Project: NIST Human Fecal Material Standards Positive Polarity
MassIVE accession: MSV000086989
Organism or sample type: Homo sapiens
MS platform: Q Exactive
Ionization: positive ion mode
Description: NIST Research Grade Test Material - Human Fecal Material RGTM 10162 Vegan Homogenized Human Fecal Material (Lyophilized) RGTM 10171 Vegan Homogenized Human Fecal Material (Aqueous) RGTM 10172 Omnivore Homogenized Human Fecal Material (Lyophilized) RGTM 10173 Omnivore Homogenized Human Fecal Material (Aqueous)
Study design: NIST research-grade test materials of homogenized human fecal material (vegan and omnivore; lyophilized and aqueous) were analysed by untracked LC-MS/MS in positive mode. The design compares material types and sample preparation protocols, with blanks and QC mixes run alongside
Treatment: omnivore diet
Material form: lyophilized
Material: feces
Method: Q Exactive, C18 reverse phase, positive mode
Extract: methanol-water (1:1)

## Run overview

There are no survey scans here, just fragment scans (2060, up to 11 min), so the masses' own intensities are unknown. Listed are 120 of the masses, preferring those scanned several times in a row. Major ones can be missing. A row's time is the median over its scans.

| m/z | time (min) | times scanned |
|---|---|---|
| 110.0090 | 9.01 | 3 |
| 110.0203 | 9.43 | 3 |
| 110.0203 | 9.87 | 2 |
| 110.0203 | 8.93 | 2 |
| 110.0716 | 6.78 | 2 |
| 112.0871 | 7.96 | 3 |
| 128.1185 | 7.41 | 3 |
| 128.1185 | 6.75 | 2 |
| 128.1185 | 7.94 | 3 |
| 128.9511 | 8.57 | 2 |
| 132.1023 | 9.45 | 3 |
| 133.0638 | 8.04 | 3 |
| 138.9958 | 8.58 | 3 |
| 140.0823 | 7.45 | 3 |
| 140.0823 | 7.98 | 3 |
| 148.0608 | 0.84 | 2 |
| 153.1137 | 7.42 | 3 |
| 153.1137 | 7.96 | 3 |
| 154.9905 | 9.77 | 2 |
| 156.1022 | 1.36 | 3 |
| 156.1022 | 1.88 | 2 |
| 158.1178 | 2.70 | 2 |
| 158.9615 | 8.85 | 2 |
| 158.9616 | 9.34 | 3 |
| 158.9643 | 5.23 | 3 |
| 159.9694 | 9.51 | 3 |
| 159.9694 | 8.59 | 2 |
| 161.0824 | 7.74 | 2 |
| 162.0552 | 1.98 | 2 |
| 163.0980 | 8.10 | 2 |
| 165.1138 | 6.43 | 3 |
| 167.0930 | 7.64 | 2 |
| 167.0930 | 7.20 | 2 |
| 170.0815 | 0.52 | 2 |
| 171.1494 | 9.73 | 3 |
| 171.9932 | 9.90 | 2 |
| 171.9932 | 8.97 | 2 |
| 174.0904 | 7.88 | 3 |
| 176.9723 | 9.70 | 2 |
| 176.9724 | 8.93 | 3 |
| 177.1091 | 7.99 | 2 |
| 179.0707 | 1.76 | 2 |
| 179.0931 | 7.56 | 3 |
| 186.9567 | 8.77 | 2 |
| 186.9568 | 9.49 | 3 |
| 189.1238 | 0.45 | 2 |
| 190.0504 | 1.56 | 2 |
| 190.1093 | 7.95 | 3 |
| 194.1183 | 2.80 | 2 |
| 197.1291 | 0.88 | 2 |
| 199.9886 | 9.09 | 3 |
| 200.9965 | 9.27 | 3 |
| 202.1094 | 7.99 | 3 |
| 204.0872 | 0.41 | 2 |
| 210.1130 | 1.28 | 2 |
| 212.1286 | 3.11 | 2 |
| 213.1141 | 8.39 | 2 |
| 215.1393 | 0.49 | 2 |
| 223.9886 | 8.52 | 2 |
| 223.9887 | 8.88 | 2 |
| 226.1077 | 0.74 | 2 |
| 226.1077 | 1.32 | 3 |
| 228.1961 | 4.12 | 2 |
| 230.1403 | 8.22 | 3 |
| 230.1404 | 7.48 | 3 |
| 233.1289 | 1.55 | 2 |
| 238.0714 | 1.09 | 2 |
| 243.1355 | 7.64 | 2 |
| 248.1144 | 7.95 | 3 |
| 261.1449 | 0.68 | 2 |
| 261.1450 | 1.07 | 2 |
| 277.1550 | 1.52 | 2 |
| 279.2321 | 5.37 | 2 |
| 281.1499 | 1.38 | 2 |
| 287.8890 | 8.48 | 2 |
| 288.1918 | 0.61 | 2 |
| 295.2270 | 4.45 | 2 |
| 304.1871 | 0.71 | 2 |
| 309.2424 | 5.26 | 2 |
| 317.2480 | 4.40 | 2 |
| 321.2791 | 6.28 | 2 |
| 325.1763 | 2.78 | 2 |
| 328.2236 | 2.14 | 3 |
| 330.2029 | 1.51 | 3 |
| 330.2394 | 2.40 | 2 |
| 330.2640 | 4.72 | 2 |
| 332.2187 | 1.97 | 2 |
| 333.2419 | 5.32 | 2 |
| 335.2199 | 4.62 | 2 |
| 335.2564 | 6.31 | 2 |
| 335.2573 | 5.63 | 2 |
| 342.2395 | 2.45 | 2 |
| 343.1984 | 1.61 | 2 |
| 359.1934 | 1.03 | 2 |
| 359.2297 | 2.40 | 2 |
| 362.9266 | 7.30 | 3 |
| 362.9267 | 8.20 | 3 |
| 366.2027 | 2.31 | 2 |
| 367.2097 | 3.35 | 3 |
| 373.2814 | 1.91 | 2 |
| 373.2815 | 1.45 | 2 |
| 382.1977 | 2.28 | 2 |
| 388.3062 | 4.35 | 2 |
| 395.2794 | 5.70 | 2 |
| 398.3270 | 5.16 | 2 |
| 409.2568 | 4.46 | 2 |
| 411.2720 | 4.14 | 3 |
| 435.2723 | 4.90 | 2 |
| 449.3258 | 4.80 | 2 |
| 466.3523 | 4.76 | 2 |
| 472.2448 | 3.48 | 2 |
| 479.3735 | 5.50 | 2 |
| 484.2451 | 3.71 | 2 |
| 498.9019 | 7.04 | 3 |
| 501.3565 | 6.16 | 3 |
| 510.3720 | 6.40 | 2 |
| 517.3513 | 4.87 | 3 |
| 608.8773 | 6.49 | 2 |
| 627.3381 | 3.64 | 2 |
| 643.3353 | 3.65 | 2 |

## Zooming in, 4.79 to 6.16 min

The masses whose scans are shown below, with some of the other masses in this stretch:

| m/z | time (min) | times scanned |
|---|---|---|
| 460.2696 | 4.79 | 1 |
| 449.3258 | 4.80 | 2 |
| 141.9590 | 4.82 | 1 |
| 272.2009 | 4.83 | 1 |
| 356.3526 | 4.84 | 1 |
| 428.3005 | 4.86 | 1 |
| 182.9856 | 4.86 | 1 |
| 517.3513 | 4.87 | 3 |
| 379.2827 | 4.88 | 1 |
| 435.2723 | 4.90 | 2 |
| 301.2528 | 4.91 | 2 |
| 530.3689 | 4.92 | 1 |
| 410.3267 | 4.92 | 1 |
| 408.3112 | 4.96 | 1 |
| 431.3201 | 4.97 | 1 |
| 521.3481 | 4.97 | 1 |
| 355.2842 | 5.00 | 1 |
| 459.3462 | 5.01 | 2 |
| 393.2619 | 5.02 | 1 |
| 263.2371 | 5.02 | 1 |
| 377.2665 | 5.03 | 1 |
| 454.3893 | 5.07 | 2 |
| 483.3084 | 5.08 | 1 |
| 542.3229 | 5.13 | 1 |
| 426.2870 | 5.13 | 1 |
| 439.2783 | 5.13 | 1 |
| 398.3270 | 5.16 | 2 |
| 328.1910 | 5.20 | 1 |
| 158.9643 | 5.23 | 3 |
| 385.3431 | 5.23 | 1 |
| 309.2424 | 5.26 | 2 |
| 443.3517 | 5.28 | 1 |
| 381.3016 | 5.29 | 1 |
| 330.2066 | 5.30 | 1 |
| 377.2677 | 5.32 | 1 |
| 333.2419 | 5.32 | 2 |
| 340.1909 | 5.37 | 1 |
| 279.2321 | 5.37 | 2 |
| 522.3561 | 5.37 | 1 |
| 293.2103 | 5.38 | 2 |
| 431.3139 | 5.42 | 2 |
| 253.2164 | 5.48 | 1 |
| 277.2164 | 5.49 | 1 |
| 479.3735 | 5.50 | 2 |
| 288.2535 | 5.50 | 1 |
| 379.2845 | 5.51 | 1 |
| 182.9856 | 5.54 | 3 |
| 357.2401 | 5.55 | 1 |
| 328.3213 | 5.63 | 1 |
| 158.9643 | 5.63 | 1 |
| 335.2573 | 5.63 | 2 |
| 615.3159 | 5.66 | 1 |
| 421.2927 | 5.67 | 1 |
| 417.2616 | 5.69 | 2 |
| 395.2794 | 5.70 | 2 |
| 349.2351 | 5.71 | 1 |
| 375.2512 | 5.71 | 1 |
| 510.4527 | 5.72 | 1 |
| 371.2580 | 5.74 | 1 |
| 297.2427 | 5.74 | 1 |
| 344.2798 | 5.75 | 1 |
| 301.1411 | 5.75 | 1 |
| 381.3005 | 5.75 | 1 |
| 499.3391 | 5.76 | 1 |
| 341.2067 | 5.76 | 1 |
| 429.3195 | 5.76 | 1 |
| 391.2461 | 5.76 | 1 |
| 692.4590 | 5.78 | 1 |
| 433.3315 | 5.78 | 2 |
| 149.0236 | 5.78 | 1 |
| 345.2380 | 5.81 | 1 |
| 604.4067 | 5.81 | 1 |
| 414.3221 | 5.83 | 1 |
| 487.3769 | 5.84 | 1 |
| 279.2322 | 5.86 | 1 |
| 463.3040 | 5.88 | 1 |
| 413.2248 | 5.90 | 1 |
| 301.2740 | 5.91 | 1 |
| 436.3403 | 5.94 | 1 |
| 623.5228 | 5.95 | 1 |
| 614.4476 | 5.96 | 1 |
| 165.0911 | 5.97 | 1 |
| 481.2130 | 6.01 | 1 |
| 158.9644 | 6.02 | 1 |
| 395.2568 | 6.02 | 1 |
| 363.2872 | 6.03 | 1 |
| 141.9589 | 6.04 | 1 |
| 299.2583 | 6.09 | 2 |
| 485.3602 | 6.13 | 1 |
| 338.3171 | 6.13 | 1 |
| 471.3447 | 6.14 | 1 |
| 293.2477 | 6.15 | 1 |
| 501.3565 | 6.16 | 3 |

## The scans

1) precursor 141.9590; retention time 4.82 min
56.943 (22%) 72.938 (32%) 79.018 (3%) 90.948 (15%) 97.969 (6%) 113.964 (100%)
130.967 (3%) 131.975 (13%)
Reads as inorganic or metal-containing ion. Confidence 0.80.

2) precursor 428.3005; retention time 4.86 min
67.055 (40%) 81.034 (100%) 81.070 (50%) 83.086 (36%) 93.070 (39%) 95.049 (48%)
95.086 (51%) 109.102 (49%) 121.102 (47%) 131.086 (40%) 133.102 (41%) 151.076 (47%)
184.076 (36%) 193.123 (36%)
Tentative formulas, best first: C23H42NO6+, score 0.75. Assuming C23H42NO6+: peaks explained: 193.123 C12H17O2+, 184.076 C12H10NO+, 151.076 C9H11O2+, 133.102 C10H13+, 131.086 C10H11+, 121.102 C9H13+, 109.102 C8H13+, 95.086 C7H11+, 95.049 C6H7O+, 93.070 C7H9+, 83.086 C6H11+, 81.070 C6H9+, 81.034 C5H5O+, 67.055 C5H7+. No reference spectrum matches.

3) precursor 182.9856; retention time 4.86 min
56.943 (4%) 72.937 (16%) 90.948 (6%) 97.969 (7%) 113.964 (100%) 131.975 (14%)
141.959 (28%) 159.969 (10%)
Reads as inorganic or metal-containing ion. Confidence 0.80.

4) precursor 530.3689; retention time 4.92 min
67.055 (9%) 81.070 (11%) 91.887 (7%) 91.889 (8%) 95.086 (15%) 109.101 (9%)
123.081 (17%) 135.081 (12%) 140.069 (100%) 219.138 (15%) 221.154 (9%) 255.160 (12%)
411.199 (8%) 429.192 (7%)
Fragments with one fitting formula: 135.081 C9H11O+, 123.081 C8H11O+, 109.101 C8H13+, 95.086 C7H11+, 81.070 C6H9+, 67.055 C5H7+. Formula: undetermined. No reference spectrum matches.

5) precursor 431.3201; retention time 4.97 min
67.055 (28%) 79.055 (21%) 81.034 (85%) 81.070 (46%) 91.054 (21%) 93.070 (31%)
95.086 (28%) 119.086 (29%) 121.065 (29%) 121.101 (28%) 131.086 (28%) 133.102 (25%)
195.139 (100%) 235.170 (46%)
Fragments with one fitting formula: 133.102 C10H13+, 131.086 C10H11+, 121.101 C9H13+, 121.065 C8H9O+, 119.086 C9H11+, 95.086 C7H11+, 93.070 C7H9+, 91.054 C7H7+, 81.070 C6H9+, 81.034 C5H5O+, 79.055 C6H7+, 67.055 C5H7+. Tentative formulas, best first: C24H47O4S+, score 0.26. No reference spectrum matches.

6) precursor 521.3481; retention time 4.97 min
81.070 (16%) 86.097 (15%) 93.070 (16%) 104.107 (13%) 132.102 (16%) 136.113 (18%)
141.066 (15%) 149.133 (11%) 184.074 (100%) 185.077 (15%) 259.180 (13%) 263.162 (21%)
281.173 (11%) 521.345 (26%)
Fragments with one fitting formula: 149.133 C11H17+, 141.066 C6H9N2O2+, 136.113 C9H14N+, 132.102 C6H14NO2+, 104.107 C5H14NO+, 93.070 C7H9+, 86.097 C5H12N+, 81.070 C6H9+. Formula: undetermined. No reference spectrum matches.

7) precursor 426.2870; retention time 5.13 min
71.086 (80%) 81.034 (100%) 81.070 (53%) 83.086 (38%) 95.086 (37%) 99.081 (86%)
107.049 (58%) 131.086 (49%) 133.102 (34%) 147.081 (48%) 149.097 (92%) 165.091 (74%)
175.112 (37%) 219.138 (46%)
Ion formula probably C23H40NO6+. Confidence 0.63.
Assigned peaks: 71.086 C5H11+; 81.034 C5H5O+; 81.070 C6H9+; 83.086 C6H11+; 95.086 C7H11+; 99.081 C6H11O+; 107.049 C7H7O+; 131.086 C10H11+; 133.102 C10H13+; 147.081 C10H11O+; 149.097 C10H13O+; 165.091 C10H13O2+; 175.112 C12H15O+; 219.138 C14H19O2+

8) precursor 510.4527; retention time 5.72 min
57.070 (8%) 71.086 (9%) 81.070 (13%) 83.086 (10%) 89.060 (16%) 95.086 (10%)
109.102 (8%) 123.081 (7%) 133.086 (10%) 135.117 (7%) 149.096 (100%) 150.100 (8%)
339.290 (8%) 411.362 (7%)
Fragments with one fitting formula: 149.096 C10H13O+, 135.117 C10H15+, 133.086 C6H13O3+, 123.081 C8H11O+, 109.102 C8H13+, 95.086 C7H11+, 89.060 C4H9O2+, 83.086 C6H11+, 81.070 C6H9+, 71.086 C5H11+, 57.070 C4H9+. Formula: undetermined. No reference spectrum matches.

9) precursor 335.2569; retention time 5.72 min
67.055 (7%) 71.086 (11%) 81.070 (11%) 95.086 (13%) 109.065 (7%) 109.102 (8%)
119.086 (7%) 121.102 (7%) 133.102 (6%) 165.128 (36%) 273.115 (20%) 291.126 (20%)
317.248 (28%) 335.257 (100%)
Fragments with one fitting formula: 165.128 C11H17O+, 133.102 C10H13+, 121.102 C9H13+, 119.086 C9H11+, 109.102 C8H13+, 109.065 C7H9O+, 95.086 C7H11+, 81.070 C6H9+, 71.086 C5H11+, 67.055 C5H7+. Formula: undetermined. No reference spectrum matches.

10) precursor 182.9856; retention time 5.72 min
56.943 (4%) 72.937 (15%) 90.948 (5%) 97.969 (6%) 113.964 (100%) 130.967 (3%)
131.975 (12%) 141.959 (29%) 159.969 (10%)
Reads as inorganic or metal-containing ion. Confidence 0.80.

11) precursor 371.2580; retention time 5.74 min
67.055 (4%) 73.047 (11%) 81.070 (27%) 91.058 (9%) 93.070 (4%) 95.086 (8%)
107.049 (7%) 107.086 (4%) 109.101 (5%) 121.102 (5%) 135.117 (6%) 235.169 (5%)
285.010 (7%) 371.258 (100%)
Ion formula probably C24H35O3+. Confidence 0.78.
Assigned peaks: 67.055 C5H7+; 81.070 C6H9+; 93.070 C7H9+; 95.086 C7H11+; 107.049 C7H7O+; 107.086 C8H11+; 109.101 C8H13+; 121.102 C9H13+; 135.117 C10H15+; 235.169 C15H23O2+; 371.258 precursor

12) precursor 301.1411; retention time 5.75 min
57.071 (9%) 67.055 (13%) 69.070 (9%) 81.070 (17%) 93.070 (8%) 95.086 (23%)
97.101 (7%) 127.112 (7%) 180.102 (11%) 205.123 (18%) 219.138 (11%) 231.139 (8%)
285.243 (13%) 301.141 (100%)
Ion formula probably C16H22NaO4+. Confidence 0.59.
Assigned peaks: 57.071 C4H9+; 67.055 C5H7+; 69.070 C5H9+; 81.070 C6H9+; 93.070 C7H9+; 95.086 C7H11+; 97.101 C7H13+; 127.112 C8H15O+; 205.123 C13H17O2+; 219.138 C14H19O2+; 231.139 C15H19O2+; 301.141 precursor

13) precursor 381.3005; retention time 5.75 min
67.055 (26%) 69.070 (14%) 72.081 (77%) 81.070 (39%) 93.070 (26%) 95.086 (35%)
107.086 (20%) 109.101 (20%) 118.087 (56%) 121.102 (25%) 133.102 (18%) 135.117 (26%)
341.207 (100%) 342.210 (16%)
Fragments with one fitting formula: 135.117 C10H15+, 133.102 C10H13+, 121.102 C9H13+, 118.087 C5H12NO2+, 109.101 C8H13+, 107.086 C8H11+, 95.086 C7H11+, 93.070 C7H9+, 81.070 C6H9+, 72.081 C4H10N+, 69.070 C5H9+, 67.055 C5H7+. Formula: undetermined. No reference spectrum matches.

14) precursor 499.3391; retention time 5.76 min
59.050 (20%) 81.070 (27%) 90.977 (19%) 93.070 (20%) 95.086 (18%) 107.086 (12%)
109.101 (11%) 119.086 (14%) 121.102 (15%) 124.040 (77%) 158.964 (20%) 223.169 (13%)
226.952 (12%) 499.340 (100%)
Fragments with one fitting formula: 124.040 C6H6NO2+, 121.102 C9H13+, 119.086 C9H11+, 109.101 C8H13+, 107.086 C8H11+, 95.086 C7H11+, 93.070 C7H9+, 81.070 C6H9+, 59.050 C3H7O+. Formula: undetermined. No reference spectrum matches.

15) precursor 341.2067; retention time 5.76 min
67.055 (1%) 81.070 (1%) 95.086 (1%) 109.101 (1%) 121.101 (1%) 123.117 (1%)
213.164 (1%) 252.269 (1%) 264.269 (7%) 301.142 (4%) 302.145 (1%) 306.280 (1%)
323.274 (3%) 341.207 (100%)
Fragments with one fitting formula: 123.117 C9H15+, 121.101 C9H13+, 109.101 C8H13+, 95.086 C7H11+, 81.070 C6H9+, 67.055 C5H7+. Formula: undetermined. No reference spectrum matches.

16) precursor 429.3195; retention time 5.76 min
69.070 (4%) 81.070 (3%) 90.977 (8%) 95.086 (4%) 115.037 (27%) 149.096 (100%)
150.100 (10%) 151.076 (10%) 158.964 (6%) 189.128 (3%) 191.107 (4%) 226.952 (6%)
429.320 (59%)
Fragments with one fitting formula: 151.076 C9H11O2+, 149.096 C10H13O+. Formula: undetermined. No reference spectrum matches.

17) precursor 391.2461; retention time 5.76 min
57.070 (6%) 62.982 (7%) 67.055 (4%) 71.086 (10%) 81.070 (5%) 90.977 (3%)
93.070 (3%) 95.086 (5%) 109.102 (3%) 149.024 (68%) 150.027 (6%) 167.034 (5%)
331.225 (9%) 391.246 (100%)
Likely formula C21H36O5 ([M+Na]+, ion C21H36NaO5+). A better scan would help confirm this. Confidence 0.86.
Chance of each structure for C21H36O5 [M+Na]+: 8% 1,2r-diacetoxy-4r-hydroxy-n-heptadeca-16-yne, C#CCCCCCCCCCCCC(O)CC(COC(C)=O)OC(C)=O; 8% [(2R,4R)-2-acetyloxy-1-hydroxyheptadec-16-yn-4-yl] acetate, C#CCCCCCCCCCCCC(CC(CO)OC(C)=O)OC(C)=O; 3% 1,4r-diacetoxy-2r-hydroxy-n-heptadec-16-yne, C#CCCCCCCCCCCCC(CC(O)COC(C)=O)OC(C)=O; 81% other
Assigned peaks: 57.070 C4H9+; 67.055 C5H7+; 71.086 C5H11+; 81.070 C6H9+; 93.070 C7H9+; 95.086 C7H11+; 149.024 C8H5O3+; 167.034 C8H7O4+; 331.225 C19H32NaO3+; 391.246 precursor

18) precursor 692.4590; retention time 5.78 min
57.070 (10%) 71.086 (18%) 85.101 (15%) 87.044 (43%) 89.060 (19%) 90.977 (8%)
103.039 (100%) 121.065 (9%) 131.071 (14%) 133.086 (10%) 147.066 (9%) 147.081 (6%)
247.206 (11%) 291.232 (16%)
[M+NH4]+ of C35H62O12; a weak lead is CCCCCCCCCc1ccc(OCCOCCOCCOCCOCCOCCOCCOCCOCCOCC(=O)O)cc1 or something close to it. Confidence 0.53.
Chance of each structure for C35H62O12 [M+NH4]+: 42% CCCCCCCCCc1ccc(OCCOCCOCCOCCOCCOCCOCCOCCOCCOCC(=O)O)cc1; 6% CCC(C)CCC(CC)c1ccc(OCCOCCOCCOCCOCCOCCOCCOCCOCCOCC(=O)O)cc1; 52% other
Assigned peaks: 57.070 C4H9+; 71.086 C5H11+; 85.101 C6H13+; 87.044 C4H7O2+; 89.060 C4H9O2+; 103.039 C4H7O3+; 121.065 C8H9O+; 131.071 C6H11O3+; 133.086 C6H13O3+; 147.066 C6H11O4+; 147.081 C10H11O+; 247.206 C17H27O+; 291.232 C19H31O2+

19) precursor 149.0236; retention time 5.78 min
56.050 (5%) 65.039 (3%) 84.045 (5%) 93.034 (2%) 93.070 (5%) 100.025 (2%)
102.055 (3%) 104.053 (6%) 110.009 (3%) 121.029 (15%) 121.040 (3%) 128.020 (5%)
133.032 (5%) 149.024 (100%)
The ion is C8H5O3+.

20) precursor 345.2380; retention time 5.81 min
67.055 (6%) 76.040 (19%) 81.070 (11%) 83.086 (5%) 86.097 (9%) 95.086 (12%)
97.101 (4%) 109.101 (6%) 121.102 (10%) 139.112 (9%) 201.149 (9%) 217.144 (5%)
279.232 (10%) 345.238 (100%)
Fragments with one fitting formula: 139.112 C9H15O+, 121.102 C9H13+, 109.101 C8H13+, 97.101 C7H13+, 95.086 C7H11+, 86.097 C5H12N+, 83.086 C6H11+, 81.070 C6H9+, 76.040 C2H6NO2+, 67.055 C5H7+. Tentative formulas, best first: C17H33N2O5+, score 0.15. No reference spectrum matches.

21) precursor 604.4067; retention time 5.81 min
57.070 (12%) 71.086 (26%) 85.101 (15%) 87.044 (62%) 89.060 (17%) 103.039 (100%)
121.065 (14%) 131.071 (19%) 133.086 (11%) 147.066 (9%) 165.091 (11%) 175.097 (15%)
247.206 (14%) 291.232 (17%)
[M+NH4]+ of C31H54O10; a weak lead is CCCCCCCCCc1ccc(OCCOCCOCCOCCOCCOCCOCCOCC(=O)O)cc1 or something close to it. Confidence 0.52. Likely class: Phenol ethers.
Chance of each structure for C31H54O10 [M+NH4]+: 39% CCCCCCCCCc1ccc(OCCOCCOCCOCCOCCOCCOCCOCC(=O)O)cc1; 5% CCC(C)CCC(CC)c1ccc(OCCOCCOCCOCCOCCOCCOCCOCC(=O)O)cc1; 3% CCCCCCC(C)(C)c1ccc(OCCOCCOCCOCCOCCOCCOCCOCC(=O)O)cc1 (in silico); 53% other
Assigned peaks: 57.070 C4H9+; 71.086 C5H11+; 85.101 C6H13+; 87.044 C4H7O2+; 89.060 C4H9O2+; 103.039 C4H7O3+; 121.065 C8H9O+; 131.071 C6H11O3+; 133.086 C6H13O3+; 147.066 C6H11O4+; 165.091 C10H13O2+; 175.097 C8H15O4+; 247.206 C17H27O+; 291.232 C19H31O2+

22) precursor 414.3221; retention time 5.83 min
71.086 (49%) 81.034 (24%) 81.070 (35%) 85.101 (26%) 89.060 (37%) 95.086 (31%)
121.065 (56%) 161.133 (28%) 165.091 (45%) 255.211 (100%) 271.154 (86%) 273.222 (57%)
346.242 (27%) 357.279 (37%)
Ion formula probably C23H44NO5+. Confidence 0.59.
Assigned peaks: 71.086 C5H11+; 81.034 C5H5O+; 81.070 C6H9+; 85.101 C6H13+; 95.086 C7H11+; 121.065 C8H9O+; 161.133 C12H17+; 165.091 C10H13O2+; 271.154 C14H23O5+

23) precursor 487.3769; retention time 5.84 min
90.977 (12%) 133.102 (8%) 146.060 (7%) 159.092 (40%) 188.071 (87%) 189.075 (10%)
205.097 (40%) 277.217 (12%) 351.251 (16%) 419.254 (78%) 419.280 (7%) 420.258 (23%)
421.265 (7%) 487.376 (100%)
Fragments with one fitting formula: 159.092 C10H11N2+, 133.102 C10H13+. Formula: undetermined. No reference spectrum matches.

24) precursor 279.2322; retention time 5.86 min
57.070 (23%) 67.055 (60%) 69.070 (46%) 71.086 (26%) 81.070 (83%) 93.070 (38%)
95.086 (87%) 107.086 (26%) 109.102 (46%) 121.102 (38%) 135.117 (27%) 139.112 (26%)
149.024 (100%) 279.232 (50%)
The ion is C18H31O2+. Confidence 1.00. Likely class: Fatty Acyls.
Assigned peaks: 57.070 C4H9+; 67.055 C5H7+; 69.070 C5H9+; 71.086 C5H11+; 81.070 C6H9+; 93.070 C7H9+; 95.086 C7H11+; 107.086 C8H11+; 109.102 C8H13+; 121.102 C9H13+; 135.117 C10H15+; 139.112 C9H15O+; 279.232 precursor

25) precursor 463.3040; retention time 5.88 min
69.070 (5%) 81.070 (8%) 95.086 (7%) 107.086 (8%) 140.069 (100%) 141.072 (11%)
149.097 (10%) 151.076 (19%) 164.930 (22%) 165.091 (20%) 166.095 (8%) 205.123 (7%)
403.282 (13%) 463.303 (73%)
Precursor loses C2H4O2 to 403.282. Fragments with one fitting formula: 151.076 C9H11O2+, 149.097 C10H13O+, 107.086 C8H11+, 95.086 C7H11+, 81.070 C6H9+, 69.070 C5H9+. Formula: undetermined. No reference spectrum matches.

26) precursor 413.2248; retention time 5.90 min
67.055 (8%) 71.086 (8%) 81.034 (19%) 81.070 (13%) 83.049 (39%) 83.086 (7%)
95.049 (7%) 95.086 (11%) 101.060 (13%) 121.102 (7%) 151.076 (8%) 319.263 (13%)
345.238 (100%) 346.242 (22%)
Fragments with one fitting formula: 151.076 C9H11O2+, 121.102 C9H13+, 101.060 C5H9O2+, 95.086 C7H11+, 95.049 C6H7O+, 83.086 C6H11+, 83.049 C5H7O+, 81.070 C6H9+, 81.034 C5H5O+, 71.086 C5H11+, 67.055 C5H7+. Formula: undetermined. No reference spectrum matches.

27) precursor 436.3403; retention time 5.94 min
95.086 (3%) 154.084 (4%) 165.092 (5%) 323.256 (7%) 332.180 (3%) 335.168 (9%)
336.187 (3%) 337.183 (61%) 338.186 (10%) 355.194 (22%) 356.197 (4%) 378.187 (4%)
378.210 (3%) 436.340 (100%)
Ion formula probably C24H47NNaO4+.

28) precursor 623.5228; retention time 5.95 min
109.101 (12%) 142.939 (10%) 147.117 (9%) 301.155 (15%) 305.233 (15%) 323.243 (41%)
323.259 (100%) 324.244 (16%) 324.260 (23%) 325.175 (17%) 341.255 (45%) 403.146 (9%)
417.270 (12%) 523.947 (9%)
The ion is C36H72NaO6+. A better scan would help confirm this. Confidence 0.95.
Assigned peaks: 109.101 C8H13+; 147.117 C11H15+; 305.233 C16H33O5+; 323.243 C16H35O6+; 323.259 C20H35O3+

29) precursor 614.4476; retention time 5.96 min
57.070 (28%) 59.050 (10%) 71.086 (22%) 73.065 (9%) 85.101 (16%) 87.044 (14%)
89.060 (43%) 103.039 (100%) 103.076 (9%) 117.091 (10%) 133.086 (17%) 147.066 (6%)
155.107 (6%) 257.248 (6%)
[M+NH4]+ of C30H60O11; probably CCCCCCCCCCCCOCCOCCOCCOCCOCCOCCOCCOCCOCC(=O)O or a near isomer. Confidence 0.72. Likely class: Carboxylic acids and derivatives.
Assigned peaks: 57.070 C4H9+; 59.050 C3H7O+; 71.086 C5H11+; 73.065 C4H9O+; 85.101 C6H13+; 87.044 C4H7O2+; 89.060 C4H9O2+; 103.039 C4H7O3+; 103.076 C5H11O2+; 117.091 C6H13O2+; 133.086 C6H13O3+; 147.066 C6H11O4+; 155.107 C9H15O2+; 257.248 C16H33O2+

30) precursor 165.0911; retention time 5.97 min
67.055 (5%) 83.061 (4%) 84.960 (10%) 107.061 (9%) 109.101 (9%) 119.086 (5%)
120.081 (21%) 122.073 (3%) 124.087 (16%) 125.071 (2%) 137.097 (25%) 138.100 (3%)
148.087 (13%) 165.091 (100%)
Precursor loses CO to 137.097, CH2O2 to 119.086. Fragments with one fitting formula: 148.087 C8H10N3+, 137.097 C9H13O+, 125.071 C6H9N2O+, 124.087 C6H10N3+, 120.081 C8H10N+, 119.086 C9H11+, 109.101 C8H13+, 107.061 C6H7N2+, 67.055 C5H7+. Formula: undetermined. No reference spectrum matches.

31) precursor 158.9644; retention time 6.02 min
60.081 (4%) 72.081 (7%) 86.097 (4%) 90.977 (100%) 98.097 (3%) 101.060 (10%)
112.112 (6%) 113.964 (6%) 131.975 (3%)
Formula: undetermined. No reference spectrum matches.

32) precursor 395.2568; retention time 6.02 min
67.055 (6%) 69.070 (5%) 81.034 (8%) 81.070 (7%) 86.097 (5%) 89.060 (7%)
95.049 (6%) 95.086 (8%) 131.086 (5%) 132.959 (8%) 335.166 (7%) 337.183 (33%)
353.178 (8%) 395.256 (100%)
Fragments with one fitting formula: 131.086 C10H11+, 95.086 C7H11+, 95.049 C6H7O+, 89.060 C4H9O2+, 86.097 C5H12N+, 81.070 C6H9+, 81.034 C5H5O+, 69.070 C5H9+, 67.055 C5H7+. Formula: undetermined. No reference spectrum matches.

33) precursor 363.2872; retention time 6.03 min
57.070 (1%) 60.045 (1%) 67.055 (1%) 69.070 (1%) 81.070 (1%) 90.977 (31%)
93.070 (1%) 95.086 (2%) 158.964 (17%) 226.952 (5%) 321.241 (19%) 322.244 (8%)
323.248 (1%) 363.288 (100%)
Likely formula C21H40O3 ([M+Na]+, ion C21H40NaO3+).

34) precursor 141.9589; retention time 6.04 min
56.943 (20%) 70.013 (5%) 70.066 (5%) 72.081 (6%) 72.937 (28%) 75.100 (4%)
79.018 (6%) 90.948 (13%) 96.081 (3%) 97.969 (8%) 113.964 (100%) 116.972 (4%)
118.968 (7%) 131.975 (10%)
Reads as inorganic or metal-containing ion. Confidence 0.80.

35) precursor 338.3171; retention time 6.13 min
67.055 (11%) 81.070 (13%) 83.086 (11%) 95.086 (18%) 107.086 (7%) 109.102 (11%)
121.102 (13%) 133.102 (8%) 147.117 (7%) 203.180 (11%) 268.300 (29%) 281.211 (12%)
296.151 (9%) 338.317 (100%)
Fragments with one fitting formula: 133.102 C10H13+, 121.102 C9H13+, 109.102 C8H13+, 107.086 C8H11+, 95.086 C7H11+, 83.086 C6H11+, 81.070 C6H9+, 67.055 C5H7+. Tentative formulas, best first: C20H40N3O+, score 0.41. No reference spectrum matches.

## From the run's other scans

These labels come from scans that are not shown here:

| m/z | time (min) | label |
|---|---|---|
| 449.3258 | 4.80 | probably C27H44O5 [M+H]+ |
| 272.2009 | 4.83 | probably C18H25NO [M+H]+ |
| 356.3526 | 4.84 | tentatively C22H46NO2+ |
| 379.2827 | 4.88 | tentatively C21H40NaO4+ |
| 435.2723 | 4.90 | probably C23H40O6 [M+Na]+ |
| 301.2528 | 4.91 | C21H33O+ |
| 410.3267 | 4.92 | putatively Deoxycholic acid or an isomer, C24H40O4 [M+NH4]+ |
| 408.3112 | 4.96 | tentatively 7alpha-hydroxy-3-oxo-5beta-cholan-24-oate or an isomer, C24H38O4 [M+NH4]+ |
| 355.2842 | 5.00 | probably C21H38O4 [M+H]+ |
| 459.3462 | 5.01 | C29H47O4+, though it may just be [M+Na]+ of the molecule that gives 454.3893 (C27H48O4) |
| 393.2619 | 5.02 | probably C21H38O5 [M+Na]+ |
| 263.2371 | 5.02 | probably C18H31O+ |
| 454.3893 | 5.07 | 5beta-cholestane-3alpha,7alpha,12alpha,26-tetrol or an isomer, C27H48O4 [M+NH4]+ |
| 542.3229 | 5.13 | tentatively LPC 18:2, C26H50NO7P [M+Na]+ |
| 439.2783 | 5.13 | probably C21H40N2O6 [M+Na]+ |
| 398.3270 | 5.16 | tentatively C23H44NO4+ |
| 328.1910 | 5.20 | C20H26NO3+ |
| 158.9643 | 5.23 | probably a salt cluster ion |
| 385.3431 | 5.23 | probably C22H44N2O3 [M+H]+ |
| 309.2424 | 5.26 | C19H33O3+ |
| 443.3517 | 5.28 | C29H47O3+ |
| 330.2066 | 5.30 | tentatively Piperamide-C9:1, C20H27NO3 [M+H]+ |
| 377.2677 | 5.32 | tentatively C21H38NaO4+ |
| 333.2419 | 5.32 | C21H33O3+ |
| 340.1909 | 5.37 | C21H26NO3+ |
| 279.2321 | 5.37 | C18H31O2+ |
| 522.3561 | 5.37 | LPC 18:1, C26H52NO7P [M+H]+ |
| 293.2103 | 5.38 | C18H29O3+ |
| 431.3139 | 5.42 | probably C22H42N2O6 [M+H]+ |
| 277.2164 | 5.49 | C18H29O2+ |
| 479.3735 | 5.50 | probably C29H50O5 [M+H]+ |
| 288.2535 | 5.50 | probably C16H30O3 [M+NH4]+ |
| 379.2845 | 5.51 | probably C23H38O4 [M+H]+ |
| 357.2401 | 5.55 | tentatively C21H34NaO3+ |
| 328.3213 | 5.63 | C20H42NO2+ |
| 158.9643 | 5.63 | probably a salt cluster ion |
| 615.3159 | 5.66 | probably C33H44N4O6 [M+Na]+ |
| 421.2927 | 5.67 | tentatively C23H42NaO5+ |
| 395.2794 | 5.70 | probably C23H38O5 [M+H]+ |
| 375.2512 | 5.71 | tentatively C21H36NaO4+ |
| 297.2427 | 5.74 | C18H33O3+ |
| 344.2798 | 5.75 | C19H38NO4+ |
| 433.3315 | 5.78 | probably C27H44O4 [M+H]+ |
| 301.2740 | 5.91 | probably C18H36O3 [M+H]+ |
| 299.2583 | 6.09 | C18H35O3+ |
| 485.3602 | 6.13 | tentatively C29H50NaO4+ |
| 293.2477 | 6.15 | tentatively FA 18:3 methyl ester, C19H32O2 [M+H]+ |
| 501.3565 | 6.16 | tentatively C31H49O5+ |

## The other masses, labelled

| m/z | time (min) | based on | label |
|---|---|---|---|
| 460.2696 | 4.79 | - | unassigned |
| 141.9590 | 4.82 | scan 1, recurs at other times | probably an inorganic or metal-containing ion (perhaps background, or a peak's tail) |
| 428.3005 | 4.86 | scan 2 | unassigned |
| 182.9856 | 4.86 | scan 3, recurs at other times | probably an inorganic or metal-containing ion (perhaps background, or a peak's tail) |
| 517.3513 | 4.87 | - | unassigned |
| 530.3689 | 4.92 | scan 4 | unassigned |
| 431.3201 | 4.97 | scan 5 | unassigned |
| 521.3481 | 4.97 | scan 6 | unassigned |
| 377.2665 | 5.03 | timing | probably [M+Na]+ of the molecule that gives 355.2842 (C21H38O4) |
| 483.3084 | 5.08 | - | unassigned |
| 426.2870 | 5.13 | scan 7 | tentatively C23H40NO6+ |
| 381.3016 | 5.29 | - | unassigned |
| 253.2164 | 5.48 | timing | probably [M+H-H2O]+ of the molecule that gives 288.2535 (C16H30O3) |
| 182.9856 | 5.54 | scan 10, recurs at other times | probably an inorganic or metal-containing ion (perhaps background, or a peak's tail) |
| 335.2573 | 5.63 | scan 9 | unassigned |
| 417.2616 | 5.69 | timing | probably [M+Na]+ of the molecule that gives 395.2794 (C23H38O5) |
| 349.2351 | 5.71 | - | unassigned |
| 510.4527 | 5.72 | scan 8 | unassigned |
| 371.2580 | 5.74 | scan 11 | tentatively C24H35O3+ |
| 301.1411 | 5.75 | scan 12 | tentatively C16H22NaO4+ |
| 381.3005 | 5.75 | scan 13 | unassigned |
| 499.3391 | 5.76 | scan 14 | unassigned |
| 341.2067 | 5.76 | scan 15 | unassigned |
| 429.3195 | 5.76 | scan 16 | unassigned |
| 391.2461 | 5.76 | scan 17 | probably C21H36O5 [M+Na]+ |
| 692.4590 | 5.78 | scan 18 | tentatively CCCCCCCCCc1ccc(OCCOCCOCCOCCOCCOCCOCCOCCOCCOCC(=O)O)cc1 or an isomer, C35H62O12 [M+NH4]+, usually a lab contaminant |
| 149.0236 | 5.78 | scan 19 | probably C8H5O3+ |
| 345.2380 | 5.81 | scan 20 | unassigned |
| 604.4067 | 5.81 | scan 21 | tentatively CCCCCCCCCc1ccc(OCCOCCOCCOCCOCCOCCOCCOCC(=O)O)cc1 or an isomer, C31H54O10 [M+NH4]+, usually a lab contaminant |
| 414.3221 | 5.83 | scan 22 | tentatively C23H44NO5+ |
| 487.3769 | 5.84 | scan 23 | unassigned |
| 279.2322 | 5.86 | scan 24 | C18H31O2+ |
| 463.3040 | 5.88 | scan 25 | unassigned |
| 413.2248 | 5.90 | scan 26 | unassigned |
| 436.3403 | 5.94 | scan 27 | tentatively C24H47NNaO4+ |
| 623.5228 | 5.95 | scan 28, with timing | probably [2M+Na]+ of the molecule that gives 301.2740 (C18H36O3) |
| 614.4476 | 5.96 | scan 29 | likely CCCCCCCCCCCCOCCOCCOCCOCCOCCOCCOCCOCCOCC(=O)O or an isomer, C30H60O11 [M+NH4]+, usually a lab contaminant |
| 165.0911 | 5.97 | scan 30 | unassigned |
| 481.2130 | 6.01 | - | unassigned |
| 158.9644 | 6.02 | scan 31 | unassigned |
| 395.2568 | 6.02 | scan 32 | unassigned |
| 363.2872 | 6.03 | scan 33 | probably C21H40O3 [M+Na]+ |
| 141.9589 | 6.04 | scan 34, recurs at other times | probably an inorganic or metal-containing ion (perhaps background, or a peak's tail) |
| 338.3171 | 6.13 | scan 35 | unassigned |
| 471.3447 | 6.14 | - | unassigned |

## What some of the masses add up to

- At 5.00 min, 2 masses probably come from one molecule, C21H38O4: 355.2842 [M+H]+ and 377.2665 [M+Na]+.
- At 5.50 min, 2 masses probably come from one molecule, C16H30O3: 288.2535 [M+NH4]+ and 253.2164 [M+H-H2O]+.
- At 5.70 min, 2 masses probably come from one molecule, C23H38O5: 395.2794 [M+H]+ and 417.2616 [M+Na]+.
- At 5.91 min, 2 masses probably come from one molecule, C18H36O3: 301.2740 [M+H]+ and 623.5228 [2M+Na]+.